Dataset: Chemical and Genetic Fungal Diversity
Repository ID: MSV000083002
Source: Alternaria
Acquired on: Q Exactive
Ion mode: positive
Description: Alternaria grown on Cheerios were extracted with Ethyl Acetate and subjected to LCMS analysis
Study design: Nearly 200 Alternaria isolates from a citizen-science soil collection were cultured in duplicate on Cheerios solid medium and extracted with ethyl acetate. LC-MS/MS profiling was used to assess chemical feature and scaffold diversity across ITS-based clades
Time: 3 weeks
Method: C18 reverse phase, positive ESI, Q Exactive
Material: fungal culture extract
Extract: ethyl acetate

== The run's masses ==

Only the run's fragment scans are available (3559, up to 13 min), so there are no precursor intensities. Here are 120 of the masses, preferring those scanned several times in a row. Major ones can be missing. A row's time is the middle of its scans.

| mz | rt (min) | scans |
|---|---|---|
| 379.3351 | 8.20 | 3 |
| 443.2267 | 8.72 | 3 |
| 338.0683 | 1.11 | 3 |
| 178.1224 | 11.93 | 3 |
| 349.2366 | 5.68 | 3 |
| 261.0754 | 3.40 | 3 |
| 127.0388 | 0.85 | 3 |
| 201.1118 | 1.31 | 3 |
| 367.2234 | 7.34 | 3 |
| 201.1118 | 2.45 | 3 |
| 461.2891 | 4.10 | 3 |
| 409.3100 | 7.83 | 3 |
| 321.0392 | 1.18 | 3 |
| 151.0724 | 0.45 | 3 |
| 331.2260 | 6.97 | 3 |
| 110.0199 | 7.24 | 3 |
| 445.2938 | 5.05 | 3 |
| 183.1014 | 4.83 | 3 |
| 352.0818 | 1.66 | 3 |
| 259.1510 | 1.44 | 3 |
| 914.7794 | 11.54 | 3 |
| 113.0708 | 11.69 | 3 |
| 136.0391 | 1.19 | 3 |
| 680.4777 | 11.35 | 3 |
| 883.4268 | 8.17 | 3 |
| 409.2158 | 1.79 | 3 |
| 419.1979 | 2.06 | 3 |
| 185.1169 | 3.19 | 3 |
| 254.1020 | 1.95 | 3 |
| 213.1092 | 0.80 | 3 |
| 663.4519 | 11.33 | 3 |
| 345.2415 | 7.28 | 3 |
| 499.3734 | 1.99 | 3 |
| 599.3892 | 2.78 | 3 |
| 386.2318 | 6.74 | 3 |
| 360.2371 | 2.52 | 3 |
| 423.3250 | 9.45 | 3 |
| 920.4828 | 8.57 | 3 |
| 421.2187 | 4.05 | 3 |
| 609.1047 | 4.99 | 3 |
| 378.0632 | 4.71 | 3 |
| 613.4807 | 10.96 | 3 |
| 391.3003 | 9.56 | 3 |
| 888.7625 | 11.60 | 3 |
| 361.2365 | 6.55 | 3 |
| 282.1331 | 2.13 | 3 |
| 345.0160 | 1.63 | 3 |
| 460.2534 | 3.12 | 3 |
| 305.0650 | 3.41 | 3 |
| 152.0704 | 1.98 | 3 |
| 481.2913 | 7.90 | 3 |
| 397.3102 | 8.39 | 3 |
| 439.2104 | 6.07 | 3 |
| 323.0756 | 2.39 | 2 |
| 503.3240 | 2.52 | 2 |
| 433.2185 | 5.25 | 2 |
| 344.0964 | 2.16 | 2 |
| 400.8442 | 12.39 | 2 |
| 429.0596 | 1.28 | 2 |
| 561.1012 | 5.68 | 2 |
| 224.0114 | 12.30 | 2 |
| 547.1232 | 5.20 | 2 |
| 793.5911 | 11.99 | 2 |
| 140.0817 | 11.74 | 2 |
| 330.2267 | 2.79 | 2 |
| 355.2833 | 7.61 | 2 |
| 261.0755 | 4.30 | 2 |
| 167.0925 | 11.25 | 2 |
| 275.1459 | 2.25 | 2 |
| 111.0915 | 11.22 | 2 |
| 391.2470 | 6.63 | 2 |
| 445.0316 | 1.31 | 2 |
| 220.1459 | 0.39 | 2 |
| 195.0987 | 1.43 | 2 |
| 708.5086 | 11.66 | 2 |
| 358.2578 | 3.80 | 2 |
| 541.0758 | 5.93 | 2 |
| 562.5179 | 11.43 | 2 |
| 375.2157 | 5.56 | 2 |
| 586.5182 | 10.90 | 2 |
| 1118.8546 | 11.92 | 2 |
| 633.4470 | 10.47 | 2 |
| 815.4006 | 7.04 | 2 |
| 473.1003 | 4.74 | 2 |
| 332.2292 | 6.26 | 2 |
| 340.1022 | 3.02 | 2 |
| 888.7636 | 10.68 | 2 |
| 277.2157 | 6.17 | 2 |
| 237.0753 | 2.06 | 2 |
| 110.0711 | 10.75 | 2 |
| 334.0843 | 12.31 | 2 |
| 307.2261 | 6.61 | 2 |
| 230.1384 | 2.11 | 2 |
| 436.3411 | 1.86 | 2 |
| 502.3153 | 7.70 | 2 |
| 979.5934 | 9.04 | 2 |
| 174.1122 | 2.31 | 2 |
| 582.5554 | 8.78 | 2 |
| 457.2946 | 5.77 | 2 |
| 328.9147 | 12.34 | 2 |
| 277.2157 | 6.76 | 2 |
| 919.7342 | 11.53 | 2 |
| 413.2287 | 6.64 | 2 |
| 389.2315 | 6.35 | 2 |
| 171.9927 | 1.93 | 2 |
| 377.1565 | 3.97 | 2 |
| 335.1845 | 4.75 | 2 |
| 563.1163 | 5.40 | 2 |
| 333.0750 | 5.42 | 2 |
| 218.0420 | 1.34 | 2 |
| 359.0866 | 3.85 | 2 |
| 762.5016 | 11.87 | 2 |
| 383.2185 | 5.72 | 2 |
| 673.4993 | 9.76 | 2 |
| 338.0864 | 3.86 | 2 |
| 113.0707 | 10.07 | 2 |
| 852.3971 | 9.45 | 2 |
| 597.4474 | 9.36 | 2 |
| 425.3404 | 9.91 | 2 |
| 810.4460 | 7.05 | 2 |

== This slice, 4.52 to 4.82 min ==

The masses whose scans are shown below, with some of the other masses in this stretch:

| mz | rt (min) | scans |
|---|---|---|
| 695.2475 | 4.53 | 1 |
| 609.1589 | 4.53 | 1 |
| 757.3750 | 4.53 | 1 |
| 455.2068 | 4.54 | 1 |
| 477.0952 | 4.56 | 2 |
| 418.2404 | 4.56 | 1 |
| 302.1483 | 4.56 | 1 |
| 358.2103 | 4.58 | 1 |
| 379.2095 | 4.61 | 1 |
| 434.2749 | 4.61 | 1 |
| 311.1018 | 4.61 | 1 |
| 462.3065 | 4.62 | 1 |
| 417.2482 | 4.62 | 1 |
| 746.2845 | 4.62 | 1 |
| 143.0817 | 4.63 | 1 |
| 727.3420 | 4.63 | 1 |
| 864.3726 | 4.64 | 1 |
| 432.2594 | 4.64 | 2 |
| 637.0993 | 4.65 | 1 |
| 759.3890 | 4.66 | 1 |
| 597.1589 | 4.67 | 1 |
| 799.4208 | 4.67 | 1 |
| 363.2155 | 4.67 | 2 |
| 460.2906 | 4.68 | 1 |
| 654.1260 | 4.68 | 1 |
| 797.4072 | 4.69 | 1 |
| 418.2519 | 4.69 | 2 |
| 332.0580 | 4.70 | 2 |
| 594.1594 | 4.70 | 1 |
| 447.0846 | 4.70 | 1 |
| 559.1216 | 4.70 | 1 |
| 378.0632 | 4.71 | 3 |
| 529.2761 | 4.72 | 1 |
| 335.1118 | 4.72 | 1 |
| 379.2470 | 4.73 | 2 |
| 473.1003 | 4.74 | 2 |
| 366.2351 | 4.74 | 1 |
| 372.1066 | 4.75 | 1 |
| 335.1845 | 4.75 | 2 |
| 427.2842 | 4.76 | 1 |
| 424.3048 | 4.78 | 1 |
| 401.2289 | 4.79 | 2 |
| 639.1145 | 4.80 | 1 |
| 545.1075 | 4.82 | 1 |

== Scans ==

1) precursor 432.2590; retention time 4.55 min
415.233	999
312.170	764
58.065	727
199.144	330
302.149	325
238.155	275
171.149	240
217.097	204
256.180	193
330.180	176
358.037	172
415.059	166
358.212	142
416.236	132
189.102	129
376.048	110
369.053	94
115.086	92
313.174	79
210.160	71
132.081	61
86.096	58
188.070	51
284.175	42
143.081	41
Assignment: Assigned ions: 415.233 C22H31N4O4+, 312.170 C18H22N3O2+, 58.065 C3H8N+. Tentatively Tentoxin, CC(C)CC1NC(=O)C(C)N(C)C(=O)CNC(=O)C(=Cc2ccccc2)N(C)C1=O or a related isomer (C22H30N4O4, [M+NH4]+). Likely class: Carboxylic acids and derivatives.

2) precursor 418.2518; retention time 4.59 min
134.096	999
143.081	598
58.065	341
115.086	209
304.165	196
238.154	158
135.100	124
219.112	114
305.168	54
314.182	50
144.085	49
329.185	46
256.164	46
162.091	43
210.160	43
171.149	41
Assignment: Likely formula C22H32N4O4 ([M+H]+, ion C22H33N4O4+). Likely class: Carboxylic acids and derivatives. The selected precursor is its M+1 isotope peak.

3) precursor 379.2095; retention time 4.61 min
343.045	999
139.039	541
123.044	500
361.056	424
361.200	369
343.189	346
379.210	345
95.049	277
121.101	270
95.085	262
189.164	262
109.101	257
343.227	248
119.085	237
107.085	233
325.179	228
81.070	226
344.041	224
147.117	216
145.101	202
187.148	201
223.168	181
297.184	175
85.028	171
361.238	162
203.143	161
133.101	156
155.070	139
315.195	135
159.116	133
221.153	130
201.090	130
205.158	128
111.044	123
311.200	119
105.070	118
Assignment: Composition C21H31O6+; not identified further. A better scan would help confirm this.

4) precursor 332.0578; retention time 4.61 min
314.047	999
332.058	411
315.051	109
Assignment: Best ion formula, uncertain: C16H14NO5S+.
Candidates for C16H13NO5S [M+H]+, with the chance of each:
Altenusinoide B, COc1cc(O)c(C(=O)O)c(-c2cc(O)c3ncsc3c2C)c1 (17%)
Altenusinoide A, COc1cc(O)c(C(=O)O)c(-c2c(C)cc(O)c3ncsc23)c1 (10%)
something else (73%)

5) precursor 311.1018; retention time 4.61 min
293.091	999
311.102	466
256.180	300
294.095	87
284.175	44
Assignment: Likely formula C17H14N2O4 ([M+H]+, ion C17H15N2O4+).
Candidates for C17H14N2O4 [M+H]+, with the chance of each:
COc1cc(C=Cc2nc3c(C(=O)O)cccc3[nH]2)ccc1O (41%)
something else (59%)

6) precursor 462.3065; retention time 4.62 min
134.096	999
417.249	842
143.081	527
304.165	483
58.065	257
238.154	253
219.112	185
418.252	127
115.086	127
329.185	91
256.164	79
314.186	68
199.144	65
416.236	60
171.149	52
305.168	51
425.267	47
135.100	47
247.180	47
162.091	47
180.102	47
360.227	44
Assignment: Tentative formulas, best first: C24H40N5O4+, score 0.31. Precursor loses C2H7N to 417.249. By mass alone: 171.149 C9H19N2O+, 143.081 C6H11N2O2+, 134.096 C9H12N+, 115.086 C5H11N2O+, 58.065 C3H8N+.

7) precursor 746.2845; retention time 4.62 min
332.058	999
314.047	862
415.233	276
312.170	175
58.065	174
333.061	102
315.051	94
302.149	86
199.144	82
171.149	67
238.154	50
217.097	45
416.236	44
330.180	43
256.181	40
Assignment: By mass alone: 171.149 C9H19N2O+, 58.065 C3H8N+.

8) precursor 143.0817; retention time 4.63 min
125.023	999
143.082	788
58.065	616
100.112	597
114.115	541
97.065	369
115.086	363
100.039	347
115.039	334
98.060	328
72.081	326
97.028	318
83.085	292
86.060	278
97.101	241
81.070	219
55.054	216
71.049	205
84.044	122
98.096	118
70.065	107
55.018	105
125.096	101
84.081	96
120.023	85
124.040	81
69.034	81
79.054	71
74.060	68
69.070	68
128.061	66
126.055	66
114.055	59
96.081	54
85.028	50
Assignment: Best ion formula, uncertain: C6H11N2O2+. A better scan would help confirm this.

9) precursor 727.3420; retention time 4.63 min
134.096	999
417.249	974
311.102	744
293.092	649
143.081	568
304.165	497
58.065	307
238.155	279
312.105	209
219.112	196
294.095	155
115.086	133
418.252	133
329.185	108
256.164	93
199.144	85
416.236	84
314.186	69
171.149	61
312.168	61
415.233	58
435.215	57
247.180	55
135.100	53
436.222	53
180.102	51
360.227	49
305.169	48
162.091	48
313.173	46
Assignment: By mass alone: 171.149 C9H19N2O+, 143.081 C6H11N2O2+, 134.096 C9H12N+, 115.086 C5H11N2O+, 58.065 C3H8N+.

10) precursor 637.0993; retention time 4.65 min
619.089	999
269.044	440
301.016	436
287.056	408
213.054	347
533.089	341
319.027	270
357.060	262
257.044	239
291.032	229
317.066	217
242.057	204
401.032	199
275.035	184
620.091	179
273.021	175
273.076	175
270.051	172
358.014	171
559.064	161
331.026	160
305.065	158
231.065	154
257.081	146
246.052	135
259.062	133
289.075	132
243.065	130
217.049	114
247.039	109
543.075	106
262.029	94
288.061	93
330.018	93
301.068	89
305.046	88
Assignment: Fragments: 619.089 C31H23O12S+, 533.089 C28H21O9S+, 319.027 C15H11O6S+, 301.016 C15H9O5S+, 269.044 C15H9O5+, 213.054 C13H9O3+. Best ion formula, uncertain: C31H25O13S+.

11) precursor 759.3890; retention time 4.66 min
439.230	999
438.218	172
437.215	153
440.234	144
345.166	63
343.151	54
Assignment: Best ion formula, uncertain: C39H60NaO13+. This ion alone may not settle the call.

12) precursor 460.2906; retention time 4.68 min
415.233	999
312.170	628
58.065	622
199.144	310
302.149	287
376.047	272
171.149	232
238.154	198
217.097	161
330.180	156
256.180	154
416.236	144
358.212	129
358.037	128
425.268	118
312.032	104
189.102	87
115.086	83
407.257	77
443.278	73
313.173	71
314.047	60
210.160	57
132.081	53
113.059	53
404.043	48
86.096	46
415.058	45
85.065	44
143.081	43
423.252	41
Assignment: Tentative formulas, best first: C24H38N5O4+, score 0.18. Precursor loses C2H7N to 415.233. By mass alone: 171.149 C9H19N2O+, 132.081 C9H10N+, 115.086 C5H11N2O+, 113.059 C6H9O2+, 58.065 C3H8N+.

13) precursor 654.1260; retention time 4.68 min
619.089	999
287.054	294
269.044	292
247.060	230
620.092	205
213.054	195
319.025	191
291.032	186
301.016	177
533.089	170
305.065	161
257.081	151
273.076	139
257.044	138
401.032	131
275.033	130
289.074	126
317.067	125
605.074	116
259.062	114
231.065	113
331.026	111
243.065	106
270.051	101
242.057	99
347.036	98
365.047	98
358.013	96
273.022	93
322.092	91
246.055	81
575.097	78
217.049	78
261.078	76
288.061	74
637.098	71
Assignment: Best ion formula, uncertain: C31H28NO13S+. This ion alone may not settle the call.

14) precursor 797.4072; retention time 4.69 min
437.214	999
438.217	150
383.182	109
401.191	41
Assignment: Best ion formula, uncertain: C42H62NaO13+. This ion alone may not settle the call.

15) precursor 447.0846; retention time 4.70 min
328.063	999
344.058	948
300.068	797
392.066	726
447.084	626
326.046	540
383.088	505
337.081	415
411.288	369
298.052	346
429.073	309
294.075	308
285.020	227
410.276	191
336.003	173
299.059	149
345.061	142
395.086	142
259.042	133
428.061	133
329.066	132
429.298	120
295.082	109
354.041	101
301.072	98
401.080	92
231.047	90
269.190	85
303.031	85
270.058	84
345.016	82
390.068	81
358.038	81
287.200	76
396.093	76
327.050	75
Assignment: Likely formula C20H18N2O8S ([M+H]+, ion C20H19N2O8S+).

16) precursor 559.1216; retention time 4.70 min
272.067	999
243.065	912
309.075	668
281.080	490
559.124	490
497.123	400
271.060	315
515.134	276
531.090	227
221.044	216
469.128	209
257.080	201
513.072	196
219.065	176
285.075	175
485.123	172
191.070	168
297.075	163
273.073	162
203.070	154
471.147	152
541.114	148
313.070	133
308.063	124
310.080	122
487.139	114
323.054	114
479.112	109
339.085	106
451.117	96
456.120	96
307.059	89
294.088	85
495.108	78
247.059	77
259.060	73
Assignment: Assigned product ions: 309.075 C18H13O5+, 243.065 C14H11O4+. Likely formula C30H22O11 ([M+H]+, ion C30H23O11+).

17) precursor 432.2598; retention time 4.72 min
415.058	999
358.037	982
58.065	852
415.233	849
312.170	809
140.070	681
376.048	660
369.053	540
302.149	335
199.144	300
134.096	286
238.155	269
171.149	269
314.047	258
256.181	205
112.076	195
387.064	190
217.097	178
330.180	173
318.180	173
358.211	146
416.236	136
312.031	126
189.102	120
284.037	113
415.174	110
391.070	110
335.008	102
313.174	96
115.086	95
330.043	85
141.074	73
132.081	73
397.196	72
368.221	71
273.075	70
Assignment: Peaks explained: 415.233 C22H31N4O4+, 312.170 C18H22N3O2+, 140.070 C7H10NO2+, 58.065 C3H8N+. Composition C22H34N5O4+; not identified further. Likely class: Carboxylic acids and derivatives.

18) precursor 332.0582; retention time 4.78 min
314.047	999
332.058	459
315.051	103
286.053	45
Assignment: Assigned product ions: 314.047 C16H12NO4S+, 286.053 C15H12NO3S+. Best ion formula, uncertain: C16H14NO5S+.
Candidates for C16H13NO5S [M+H]+, with the chance of each:
Altenusinoide B, COc1cc(O)c(C(=O)O)c(-c2cc(O)c3ncsc3c2C)c1 (17%)
Altenusinoide A, COc1cc(O)c(C(=O)O)c(-c2c(C)cc(O)c3ncsc23)c1 (10%)
something else (73%)

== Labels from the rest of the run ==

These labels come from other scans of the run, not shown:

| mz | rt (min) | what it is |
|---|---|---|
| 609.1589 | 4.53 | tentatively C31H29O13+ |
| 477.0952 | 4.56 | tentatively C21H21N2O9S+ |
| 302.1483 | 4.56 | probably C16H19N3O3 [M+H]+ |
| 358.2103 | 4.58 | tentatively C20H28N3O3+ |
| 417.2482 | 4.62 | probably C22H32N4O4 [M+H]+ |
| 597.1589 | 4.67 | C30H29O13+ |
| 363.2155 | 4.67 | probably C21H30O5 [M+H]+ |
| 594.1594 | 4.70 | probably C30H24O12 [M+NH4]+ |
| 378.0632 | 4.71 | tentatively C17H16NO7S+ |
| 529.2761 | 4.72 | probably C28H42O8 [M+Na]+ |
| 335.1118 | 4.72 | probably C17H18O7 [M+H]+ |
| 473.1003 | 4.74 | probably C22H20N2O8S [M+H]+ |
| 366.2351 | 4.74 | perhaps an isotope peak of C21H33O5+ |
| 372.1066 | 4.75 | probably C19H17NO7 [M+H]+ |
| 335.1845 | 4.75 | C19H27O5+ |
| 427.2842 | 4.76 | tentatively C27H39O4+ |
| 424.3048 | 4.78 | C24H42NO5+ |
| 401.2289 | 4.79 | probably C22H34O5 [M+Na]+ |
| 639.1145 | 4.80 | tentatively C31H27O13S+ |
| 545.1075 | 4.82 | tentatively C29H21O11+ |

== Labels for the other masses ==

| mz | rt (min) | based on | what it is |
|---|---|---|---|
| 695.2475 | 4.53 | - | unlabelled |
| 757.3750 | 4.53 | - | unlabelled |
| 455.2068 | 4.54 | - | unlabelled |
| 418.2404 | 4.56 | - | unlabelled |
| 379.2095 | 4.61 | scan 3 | probably C21H31O6+ |
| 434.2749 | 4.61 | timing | probably [M+NH4]+ of the molecule that gives 417.2482 (C22H32N4O4) |
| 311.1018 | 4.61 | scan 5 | probably C17H14N2O4 [M+H]+ |
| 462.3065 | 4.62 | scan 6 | unlabelled |
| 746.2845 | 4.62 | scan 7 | unlabelled |
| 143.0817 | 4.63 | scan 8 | tentatively C6H11N2O2+ |
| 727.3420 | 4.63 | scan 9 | unlabelled |
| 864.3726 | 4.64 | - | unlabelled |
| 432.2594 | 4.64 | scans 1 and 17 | tentatively Tentoxin or an isomer, C22H30N4O4 [M+NH4]+ |
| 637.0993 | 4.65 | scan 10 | tentatively C31H25O13S+ |
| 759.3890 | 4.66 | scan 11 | tentatively C39H60NaO13+ |
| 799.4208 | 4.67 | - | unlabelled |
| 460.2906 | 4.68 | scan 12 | unlabelled |
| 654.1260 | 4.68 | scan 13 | tentatively C31H28NO13S+ |
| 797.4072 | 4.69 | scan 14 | tentatively C42H62NaO13+ |
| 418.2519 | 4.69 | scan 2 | perhaps an isotope peak of C22H33N4O4+ |
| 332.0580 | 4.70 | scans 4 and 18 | tentatively C16H14NO5S+ |
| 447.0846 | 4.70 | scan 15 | probably C20H18N2O8S [M+H]+ |
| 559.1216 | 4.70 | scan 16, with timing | probably [M+H-H2O]+ of the molecule that gives 594.1594 (C30H24O12) |
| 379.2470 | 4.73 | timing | probably [M+H]+ of the molecule that gives 401.2289 (C22H34O5) |

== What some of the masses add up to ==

- At 4.62 min, 2 masses probably come from one molecule, C22H32N4O4: 417.2482 [M+H]+ and 434.2749 [M+NH4]+.
- At 4.70 min, 2 masses probably come from one molecule, C30H24O12: 594.1594 [M+NH4]+ and 559.1216 [M+H-H2O]+.
- At 4.79 min, 2 masses probably come from one molecule, C22H34O5: 401.2289 [M+Na]+ and 379.2470 [M+H]+.